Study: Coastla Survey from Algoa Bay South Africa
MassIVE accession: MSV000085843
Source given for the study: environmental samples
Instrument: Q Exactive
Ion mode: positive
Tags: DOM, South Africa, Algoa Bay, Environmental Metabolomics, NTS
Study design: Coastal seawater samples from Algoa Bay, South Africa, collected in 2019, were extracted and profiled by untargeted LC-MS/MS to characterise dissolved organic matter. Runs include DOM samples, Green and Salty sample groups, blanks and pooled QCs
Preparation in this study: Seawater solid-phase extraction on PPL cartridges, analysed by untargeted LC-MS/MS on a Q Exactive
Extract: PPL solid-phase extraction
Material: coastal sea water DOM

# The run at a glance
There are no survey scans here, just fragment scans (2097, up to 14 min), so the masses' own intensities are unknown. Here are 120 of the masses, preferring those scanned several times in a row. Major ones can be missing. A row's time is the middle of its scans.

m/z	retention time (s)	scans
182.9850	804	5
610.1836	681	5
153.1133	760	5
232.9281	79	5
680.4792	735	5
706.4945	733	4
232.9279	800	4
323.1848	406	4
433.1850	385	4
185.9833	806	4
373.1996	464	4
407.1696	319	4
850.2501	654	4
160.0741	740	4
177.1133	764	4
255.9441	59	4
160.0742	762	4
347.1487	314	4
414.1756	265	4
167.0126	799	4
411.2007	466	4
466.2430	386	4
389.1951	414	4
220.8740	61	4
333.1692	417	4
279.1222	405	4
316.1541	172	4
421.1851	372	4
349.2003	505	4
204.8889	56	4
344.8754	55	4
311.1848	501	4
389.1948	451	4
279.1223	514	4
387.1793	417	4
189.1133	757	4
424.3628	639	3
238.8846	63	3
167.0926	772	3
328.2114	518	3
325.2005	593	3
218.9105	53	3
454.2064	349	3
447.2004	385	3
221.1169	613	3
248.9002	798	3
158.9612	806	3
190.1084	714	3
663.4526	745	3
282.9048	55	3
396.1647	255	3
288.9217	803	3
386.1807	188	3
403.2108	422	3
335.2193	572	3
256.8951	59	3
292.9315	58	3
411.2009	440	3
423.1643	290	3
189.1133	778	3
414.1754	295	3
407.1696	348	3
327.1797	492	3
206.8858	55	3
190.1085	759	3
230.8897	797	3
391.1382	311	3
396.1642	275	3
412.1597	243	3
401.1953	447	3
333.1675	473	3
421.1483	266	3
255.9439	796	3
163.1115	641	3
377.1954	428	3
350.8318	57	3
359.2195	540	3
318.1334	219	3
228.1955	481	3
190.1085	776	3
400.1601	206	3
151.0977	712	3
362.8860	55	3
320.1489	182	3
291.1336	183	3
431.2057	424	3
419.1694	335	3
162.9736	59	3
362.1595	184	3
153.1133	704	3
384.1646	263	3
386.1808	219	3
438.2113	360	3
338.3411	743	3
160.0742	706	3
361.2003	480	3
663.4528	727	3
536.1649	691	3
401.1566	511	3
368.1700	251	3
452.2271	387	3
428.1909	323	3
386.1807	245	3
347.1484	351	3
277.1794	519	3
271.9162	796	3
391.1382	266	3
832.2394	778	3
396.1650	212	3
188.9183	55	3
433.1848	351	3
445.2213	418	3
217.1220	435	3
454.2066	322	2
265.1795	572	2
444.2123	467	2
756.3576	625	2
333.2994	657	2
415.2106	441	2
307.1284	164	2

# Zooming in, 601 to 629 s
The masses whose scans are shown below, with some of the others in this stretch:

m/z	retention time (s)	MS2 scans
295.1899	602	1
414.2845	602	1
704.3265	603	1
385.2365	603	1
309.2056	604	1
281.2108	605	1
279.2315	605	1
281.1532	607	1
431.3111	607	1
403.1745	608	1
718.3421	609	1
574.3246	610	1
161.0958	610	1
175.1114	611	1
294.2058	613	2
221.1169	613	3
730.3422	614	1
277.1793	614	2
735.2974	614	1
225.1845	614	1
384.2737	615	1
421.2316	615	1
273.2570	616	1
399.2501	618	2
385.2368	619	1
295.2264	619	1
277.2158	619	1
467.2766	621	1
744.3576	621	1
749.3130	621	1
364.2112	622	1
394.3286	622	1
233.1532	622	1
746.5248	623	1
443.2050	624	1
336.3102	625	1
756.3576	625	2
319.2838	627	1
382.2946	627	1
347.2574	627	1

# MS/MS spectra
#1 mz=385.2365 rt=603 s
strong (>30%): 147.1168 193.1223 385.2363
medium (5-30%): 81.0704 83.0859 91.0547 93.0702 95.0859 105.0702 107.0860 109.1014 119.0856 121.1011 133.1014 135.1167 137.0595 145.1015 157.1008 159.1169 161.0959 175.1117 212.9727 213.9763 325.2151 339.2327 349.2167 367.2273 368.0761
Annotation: The ion is C24H33O4+.
Peaks: 81.0704 C6H9+ | 83.0859 C6H11+ | 91.0547 C7H7+ | 93.0702 C7H9+ | 95.0859 C7H11+ | 105.0702 C8H9+ | 107.0860 C8H11+ | 109.1014 C8H13+ | 119.0856 C9H11+ | 121.1011 C9H13+ | 135.1167 C10H15+ | 137.0595 C8H9O2+ | 145.1015 C11H13+ | 147.1168 C11H15+ | 157.1008 C12H13+ | 159.1169 C12H15+ | 175.1117 C12H15O+ | 193.1223 C12H17O2+ | 339.2327 C23H31O2+ (loss of CH2O2) | 349.2167 C24H29O2+ (loss of 2 H2O) | 367.2273 C24H31O3+ (loss of H2O) | 385.2363 C24H33O4+ (precursor)

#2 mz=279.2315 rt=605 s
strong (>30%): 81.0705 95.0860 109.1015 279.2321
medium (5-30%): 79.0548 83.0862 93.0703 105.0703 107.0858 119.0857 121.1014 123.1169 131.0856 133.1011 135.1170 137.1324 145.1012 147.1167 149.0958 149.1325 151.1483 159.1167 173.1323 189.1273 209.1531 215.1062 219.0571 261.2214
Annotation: [M+H]+ of FA 18:3, C18H30O2; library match, given at the level the spectrum supports.
Peaks: 79.0548 C6H7+ | 81.0705 C6H9+ | 83.0862 C6H11+ | 93.0703 C7H9+ | 95.0860 C7H11+ | 105.0703 C8H9+ | 107.0858 C8H11+ | 109.1015 C8H13+ | 119.0857 C9H11+ | 121.1014 C9H13+ | 123.1169 C9H15+ | 131.0856 C10H11+ | 135.1170 C10H15+ | 137.1324 C10H17+ | 145.1012 C11H13+ | 147.1167 C11H15+ | 149.0958 C10H13O+ | 149.1325 C11H17+ | 151.1483 C11H19+ | 209.1531 C13H21O2+ (loss of C5H10) | 261.2214 C18H29O+ (loss of H2O) | 279.2321 C18H31O2+ (precursor)

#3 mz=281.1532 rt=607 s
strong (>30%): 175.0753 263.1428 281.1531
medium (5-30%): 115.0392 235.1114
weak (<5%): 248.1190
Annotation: Ion C19H21O2+, likely [M+H]+ of C19H20O2; structure open.
Peaks: 175.0753 C11H11O2+ | 235.1114 C17H15O+ (loss of C2H6O) | 263.1428 C19H19O+ (loss of H2O) | 281.1531 C19H21O2+ (precursor)

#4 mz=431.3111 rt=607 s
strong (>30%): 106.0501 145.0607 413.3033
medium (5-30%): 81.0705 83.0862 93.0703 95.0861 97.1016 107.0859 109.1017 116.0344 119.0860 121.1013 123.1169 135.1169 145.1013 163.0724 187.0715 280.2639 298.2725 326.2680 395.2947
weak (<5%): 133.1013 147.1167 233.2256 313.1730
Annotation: Ion C22H43N2O6+, likely [M+H]+ of C22H42N2O6; structure open. Class: Carboxylic acids and derivatives.
Peaks: 81.0705 C6H9+ | 83.0862 C6H11+ | 93.0703 C7H9+ | 95.0861 C7H11+ | 97.1016 C7H13+ | 106.0501 C3H8NO3+ | 107.0859 C8H11+ | 109.1017 C8H13+ | 116.0344 C4H6NO3+ | 119.0860 C9H11+ | 121.1013 C9H13+ | 123.1169 C9H15+ | 135.1169 C10H15+ | 145.0607 C5H9N2O3+ | 145.1013 C11H13+ | 147.1167 C11H15+ | 163.0724 C5H11N2O4+ | 187.0715 C7H11N2O4+ | 280.2639 C18H34NO+

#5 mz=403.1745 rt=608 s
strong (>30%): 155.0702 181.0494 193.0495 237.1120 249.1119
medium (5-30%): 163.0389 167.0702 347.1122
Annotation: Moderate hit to Arzanol, CCc1oc(=O)c(Cc2c(O)c(CC=C(C)C)c(O)c(C(C)=O)c2O)c(O)c1C; C22H26O7 as [M+H]+. The formula is firmer than the structure. (Organic oxygen compounds > Organooxygen compounds).
Peaks: 155.0702 C8H11O3+ | 167.0702 C9H11O3+ | 181.0494 C9H9O4+ | 193.0495 C10H9O4+ | 237.1120 C13H17O4+ | 249.1119 C14H17O4+ | 347.1122 C18H19O7+ (loss of C4H8)

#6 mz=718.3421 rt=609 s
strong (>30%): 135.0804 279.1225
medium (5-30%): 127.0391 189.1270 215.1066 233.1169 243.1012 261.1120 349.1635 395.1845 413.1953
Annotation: Small ions: 127.0391 C6H7O3+.

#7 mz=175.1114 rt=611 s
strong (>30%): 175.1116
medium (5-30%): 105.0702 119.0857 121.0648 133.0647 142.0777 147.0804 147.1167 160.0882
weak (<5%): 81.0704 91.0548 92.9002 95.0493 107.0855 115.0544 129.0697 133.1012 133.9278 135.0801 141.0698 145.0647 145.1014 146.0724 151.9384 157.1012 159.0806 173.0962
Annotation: The ion is C12H15O+.
Peaks: 81.0704 C6H9+ (loss of C6H6O) | 91.0548 C7H7+ (loss of C5H8O) | 95.0493 C6H7O+ (loss of C6H8) | 105.0702 C8H9+ (loss of C4H6O) | 107.0855 C8H11+ (loss of C4H4O) | 115.0544 C9H7+ (loss of C3H8O) | 119.0857 C9H11+ (loss of C3H4O) | 121.0648 C8H9O+ (loss of C4H6) | 129.0697 C10H9+ (loss of C2H6O) | 133.0647 C9H9O+ (loss of C3H6) | 141.0698 C11H9+ | 142.0777 C11H10+• | 145.0647 C10H9O+ (loss of C2H6) | 145.1014 C11H13+ (loss of CH2O) | 146.0724 C10H10O+• | 147.0804 C10H11O+ (loss of C2H4) | 147.1167 C11H15+ (loss of CO) | 157.1012 C12H13+ (loss of H2O) | 159.0806 C11H11O+ (loss of CH4) | 160.0882 C11H12O+• | 175.1116 C12H15O+ (precursor)

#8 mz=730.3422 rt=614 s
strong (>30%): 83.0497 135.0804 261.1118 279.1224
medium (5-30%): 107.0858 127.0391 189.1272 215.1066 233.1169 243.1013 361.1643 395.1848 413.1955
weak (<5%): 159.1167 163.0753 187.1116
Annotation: Ion C38H52NO13+, likely [M+NH4]+ of C38H48O13; structure open.
Peaks: 83.0497 C5H7O+ | 107.0858 C8H11+ | 127.0391 C6H7O3+ | 159.1167 C12H15+ | 163.0753 C10H11O2+ | 187.1116 C13H15O+ | 189.1272 C13H17O+ | 215.1066 C14H15O2+ | 233.1169 C14H17O3+ | 243.1013 C15H15O3+ | 261.1118 C15H17O4+ | 279.1224 C15H19O5+ | 361.1643 C20H25O6+ | 395.1848 C24H27O5+ | 413.1955 C24H29O6+

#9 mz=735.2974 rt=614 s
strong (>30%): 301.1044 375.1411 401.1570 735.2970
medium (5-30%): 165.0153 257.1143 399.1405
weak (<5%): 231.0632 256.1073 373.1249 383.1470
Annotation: Comes out with scan 8, and the two masses fit one molecule, C38H48O13, as [M+NH4]+ there and [M+Na]+ here. The ion is then C38H48NaO13+.
Peaks: 165.0153 C6H6NaO4+ | 231.0632 C11H12NaO4+ | 257.1143 C14H18NaO3+ | 301.1044 C15H18NaO5+ | 375.1411 C18H24NaO7+ | 383.1470 C20H24NaO6+ | 401.1570 C20H26NaO7+ | 735.2970 C38H48NaO13+ (precursor)

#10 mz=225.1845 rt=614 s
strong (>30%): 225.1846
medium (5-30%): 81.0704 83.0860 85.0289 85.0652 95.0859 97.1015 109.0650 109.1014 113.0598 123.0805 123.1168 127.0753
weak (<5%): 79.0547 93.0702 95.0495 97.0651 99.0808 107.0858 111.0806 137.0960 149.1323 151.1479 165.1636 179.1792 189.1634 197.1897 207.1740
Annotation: The ion is C14H25O2+.
Peaks: 79.0547 C6H7+ | 81.0704 C6H9+ | 83.0860 C6H11+ | 85.0289 C4H5O2+ | 85.0652 C5H9O+ | 93.0702 C7H9+ | 95.0495 C6H7O+ | 95.0859 C7H11+ | 97.0651 C6H9O+ | 97.1015 C7H13+ | 99.0808 C6H11O+ | 107.0858 C8H11+ | 109.0650 C7H9O+ | 109.1014 C8H13+ | 111.0806 C7H11O+ | 113.0598 C6H9O2+ | 123.0805 C8H11O+ | 123.1168 C9H15+ | 127.0753 C7H11O2+ (loss of C7H14) | 137.0960 C9H13O+ (loss of C5H12O) | 149.1323 C11H17+ (loss of C3H8O2) | 151.1479 C11H19+ (loss of C3H6O2) | 165.1636 C12H21+ (loss of C2H4O2) | 179.1792 C13H23+ (loss of CH2O2) | 189.1634 C14H21+ (loss of 2 H2O) | 197.1897 C13H25O+ (loss of CO) | 207.1740 C14H23O+ (loss of H2O) | 225.1846 C14H25O2+ (precursor)

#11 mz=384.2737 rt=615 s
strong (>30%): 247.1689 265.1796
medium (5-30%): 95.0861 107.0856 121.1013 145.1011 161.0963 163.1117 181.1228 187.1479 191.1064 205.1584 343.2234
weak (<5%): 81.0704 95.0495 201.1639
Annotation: Ion C21H38NO5+, likely [M+NH4]+ of C21H34O5; structure open.
Peaks: 81.0704 C6H9+ | 95.0495 C6H7O+ | 95.0861 C7H11+ | 107.0856 C8H11+ | 121.1013 C9H13+ | 145.1011 C11H13+ | 163.1117 C11H15O+ | 181.1228 C11H17O2+ | 187.1479 C14H19+ | 191.1064 C12H15O2+ | 201.1639 C15H21+ | 205.1584 C14H21O+ | 265.1796 C16H25O3+

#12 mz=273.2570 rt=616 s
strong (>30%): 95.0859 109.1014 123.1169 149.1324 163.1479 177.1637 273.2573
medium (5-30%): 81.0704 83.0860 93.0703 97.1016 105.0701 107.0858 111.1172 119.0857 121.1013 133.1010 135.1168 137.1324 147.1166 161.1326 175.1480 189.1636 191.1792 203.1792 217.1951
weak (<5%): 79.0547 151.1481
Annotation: The ion is C20H33+.
Peaks: 79.0547 C6H7+ | 81.0704 C6H9+ | 83.0860 C6H11+ | 93.0703 C7H9+ | 95.0859 C7H11+ | 97.1016 C7H13+ | 105.0701 C8H9+ | 107.0858 C8H11+ | 109.1014 C8H13+ | 111.1172 C8H15+ | 119.0857 C9H11+ | 121.1013 C9H13+ | 123.1169 C9H15+ | 135.1168 C10H15+ | 137.1324 C10H17+ | 147.1166 C11H15+ | 149.1324 C11H17+ | 151.1481 C11H19+ | 161.1326 C12H17+ | 163.1479 C12H19+ | 175.1480 C13H19+ (loss of C7H14) | 177.1637 C13H21+ (loss of C7H12) | 189.1636 C14H21+ (loss of C6H12) | 191.1792 C14H23+ (loss of C6H10) | 203.1792 C15H23+ (loss of C5H10) | 217.1951 C16H25+ (loss of C4H8) | 273.2573 C20H33+ (precursor)

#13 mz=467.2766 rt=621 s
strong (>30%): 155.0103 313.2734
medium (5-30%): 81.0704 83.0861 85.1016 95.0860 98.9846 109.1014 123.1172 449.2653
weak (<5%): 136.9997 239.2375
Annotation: Best ion formula, uncertain: C22H44O8P+. Class: Glycerophospholipids.
Peaks: 81.0704 C6H9+ | 83.0861 C6H11+ | 85.1016 C6H13+ | 95.0860 C7H11+ | 98.9846 H4O4P+ | 109.1014 C8H13+ | 123.1172 C9H15+ | 136.9997 C3H6O4P+ | 155.0103 C3H8O5P+ | 239.2375 C16H31O+ | 313.2734 C19H37O3+

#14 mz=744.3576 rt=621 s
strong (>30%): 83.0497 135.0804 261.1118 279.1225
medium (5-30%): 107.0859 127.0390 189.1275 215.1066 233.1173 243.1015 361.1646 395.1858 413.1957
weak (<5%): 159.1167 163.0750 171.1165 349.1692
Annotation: Formula candidates: C39H54NO13+ 0.58. Assuming C39H54NO13+: peaks explained: 413.1957 C24H29O6+, 395.1858 C24H27O5+, 361.1646 C20H25O6+, 279.1225 C15H19O5+, 261.1118 C15H17O4+, 243.1015 C15H15O3+, 233.1173 C14H17O3+, 215.1066 C14H15O2+, 189.1275 C13H17O+, 171.1165 C13H15+, 163.0750 C10H11O2+, 159.1167 C12H15+, 127.0390 C6H7O3+, 107.0859 C8H11+, 83.0497 C5H7O+.

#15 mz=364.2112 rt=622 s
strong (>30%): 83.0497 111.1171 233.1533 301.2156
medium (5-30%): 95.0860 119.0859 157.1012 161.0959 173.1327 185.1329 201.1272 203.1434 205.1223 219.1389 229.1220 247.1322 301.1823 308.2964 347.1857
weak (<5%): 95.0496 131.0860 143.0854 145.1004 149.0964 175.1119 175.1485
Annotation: Likely Brevilin a, CC=C(C)C(=O)OC1C2C(CC(C)C3C=CC(=O)C31C)OC(=O)C2C or a close isomer (C20H26O5, [M+NH4]+).
Candidates for C20H26O5 [M+NH4]+, with the chance of each: 0.20 Brevilin a, CC=C(C)C(=O)OC1C2C(CC(C)C3C=CC(=O)C31C)OC(=O)C2C | 0.05 Senecioylplenolin, CC(C)=CC(=O)OC1C2C(CC(C)C3C=CC(=O)C31C)OC(=O)C2C | 0.75 none of these
Peaks: 83.0497 C5H7O+ | 95.0496 C6H7O+ | 95.0860 C7H11+ | 111.1171 C8H15+ | 119.0859 C9H11+ | 131.0860 C10H11+ | 143.0854 C11H11+ | 149.0964 C10H13O+ | 157.1012 C12H13+ | 173.1327 C13H17+ | 175.1119 C12H15O+ | 175.1485 C13H19+ | 185.1329 C14H17+ | 201.1272 C14H17O+ | 203.1434 C14H19O+ | 205.1223 C13H17O2+ | 219.1389 C14H19O2+ | 229.1220 C15H17O2+ | 233.1533 C15H21O2+ | 347.1857 C20H27O5+ (loss of NH3)

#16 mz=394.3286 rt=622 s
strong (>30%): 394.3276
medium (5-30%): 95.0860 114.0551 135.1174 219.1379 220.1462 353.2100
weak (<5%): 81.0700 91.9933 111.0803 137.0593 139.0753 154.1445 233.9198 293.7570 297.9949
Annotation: The ion is C22H45NNaO3+. Another ion of the same compound would help confirm this.

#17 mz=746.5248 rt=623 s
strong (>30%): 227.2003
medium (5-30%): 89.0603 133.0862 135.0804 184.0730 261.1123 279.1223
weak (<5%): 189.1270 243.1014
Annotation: Ion C36H76NO14+, likely [M+NH4]+ of C36H72O14; structure open.
Candidates for C36H72O14 [M+NH4]+, with the chance of each: 0.50 CCCCCCCCCCCC(=O)OCCOCCOCCOCCOCCOCCOCCOCCOCCOCCOCCOCCO | 0.50 none of these
Peaks: 89.0603 C4H9O2+ | 189.1270 C13H17O+ | 227.2003 C14H27O2+ | 243.1014 C15H15O3+ | 261.1123 C15H17O4+ | 279.1223 C15H19O5+

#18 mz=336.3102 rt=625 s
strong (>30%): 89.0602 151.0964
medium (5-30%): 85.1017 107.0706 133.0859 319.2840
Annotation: Likely Triethylene Glycol Monododecyl Ether, CCCCCCCCCCCCOCCOCCOCCO or a close isomer (C18H38O4, [M+NH4]+). Class: Organooxygen compounds.
Peaks: 85.1017 C6H13+ | 107.0706 C4H11O3+ | 151.0964 C6H15O4+ | 319.2840 C18H39O4+ (loss of NH3)

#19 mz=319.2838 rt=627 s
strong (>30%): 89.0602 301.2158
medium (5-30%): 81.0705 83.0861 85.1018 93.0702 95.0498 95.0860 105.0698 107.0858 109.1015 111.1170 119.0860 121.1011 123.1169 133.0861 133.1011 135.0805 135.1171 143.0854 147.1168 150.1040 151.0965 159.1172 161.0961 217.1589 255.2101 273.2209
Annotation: Comes out with scan 18, and the two masses fit one molecule, C18H38O4, as [M+NH4]+ there and [M+H]+ here. So this ion is probably C18H39O4+.
Peaks: 81.0705 C6H9+ | 83.0861 C6H11+ | 85.1018 C6H13+ | 93.0702 C7H9+ | 95.0498 C6H7O+ | 95.0860 C7H11+ | 105.0698 C8H9+ | 107.0858 C8H11+ | 109.1015 C8H13+ | 111.1170 C8H15+ | 119.0860 C9H11+ | 121.1011 C9H13+ | 123.1169 C9H15+ | 135.1171 C10H15+ | 147.1168 C11H15+ | 151.0965 C6H15O4+

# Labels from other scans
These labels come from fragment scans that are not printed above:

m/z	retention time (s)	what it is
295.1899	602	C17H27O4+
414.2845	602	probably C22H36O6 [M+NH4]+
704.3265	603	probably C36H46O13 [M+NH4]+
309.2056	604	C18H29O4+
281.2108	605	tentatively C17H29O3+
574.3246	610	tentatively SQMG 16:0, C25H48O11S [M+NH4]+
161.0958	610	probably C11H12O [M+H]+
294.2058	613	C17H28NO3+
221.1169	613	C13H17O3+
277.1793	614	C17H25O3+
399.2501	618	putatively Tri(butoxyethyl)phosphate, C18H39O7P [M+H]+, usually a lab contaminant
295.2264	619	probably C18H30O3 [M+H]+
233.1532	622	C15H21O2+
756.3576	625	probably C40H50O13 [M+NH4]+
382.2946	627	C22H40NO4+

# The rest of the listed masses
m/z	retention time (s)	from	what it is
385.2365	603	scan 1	C24H33O4+
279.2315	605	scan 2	putatively FA 18:3, C18H30O2 [M+H]+
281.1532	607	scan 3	probably C19H20O2 [M+H]+
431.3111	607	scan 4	probably C22H42N2O6 [M+H]+
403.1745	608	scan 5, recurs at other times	tentatively Arzanol or an isomer, C22H26O7 [M+H]+ (perhaps background, or a peak's tail)
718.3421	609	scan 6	unknown
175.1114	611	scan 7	C12H15O+
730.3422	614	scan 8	probably C38H48O13 [M+NH4]+
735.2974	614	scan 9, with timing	probably [M+Na]+ of the molecule that gives 730.3422 (C38H48O13)
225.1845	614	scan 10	C14H25O2+
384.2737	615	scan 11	probably C21H34O5 [M+NH4]+
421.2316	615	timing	probably [M+Na]+ of the molecule that gives 399.2501 (putatively Tri(butoxyethyl)phosphate), usually a lab contaminant
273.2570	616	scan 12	C20H33+
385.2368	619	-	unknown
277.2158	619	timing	probably [M+H-H2O]+ of the molecule that gives 295.2264 (C18H30O3)
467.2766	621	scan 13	tentatively C22H44O8P+
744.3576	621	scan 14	unknown
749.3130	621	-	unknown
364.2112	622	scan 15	likely Brevilin a or an isomer, C20H26O5 [M+NH4]+
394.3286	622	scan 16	probably C22H45NNaO3+
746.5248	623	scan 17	probably C36H72O14 [M+NH4]+
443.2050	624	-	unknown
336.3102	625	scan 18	likely Triethylene Glycol Monododecyl Ether or an isomer, C18H38O4 [M+NH4]+, usually a lab contaminant
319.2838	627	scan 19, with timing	probably [M+H]+ of the molecule that gives 336.3102 (likely Triethylene Glycol Monododecyl Ether or an isomer), usually a lab contaminant
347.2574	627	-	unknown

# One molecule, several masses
- At 614 s, 2 masses probably come from one molecule, C38H48O13: 730.3422 [M+NH4]+ and 735.2974 [M+Na]+.
- At 618 s, 2 masses probably come from one molecule, putatively Tri(butoxyethyl)phosphate (C18H39O7P), usually a lab contaminant: 399.2501 [M+H]+ and 421.2316 [M+Na]+.
- At 619 s, 2 masses probably come from one molecule, C18H30O3: 295.2264 [M+H]+ and 277.2158 [M+H-H2O]+.
- At 625 s, 2 masses probably come from one molecule, likely Triethylene Glycol Monododecyl Ether or an isomer (C18H38O4), usually a lab contaminant: 336.3102 [M+NH4]+ and 319.2838 [M+H]+.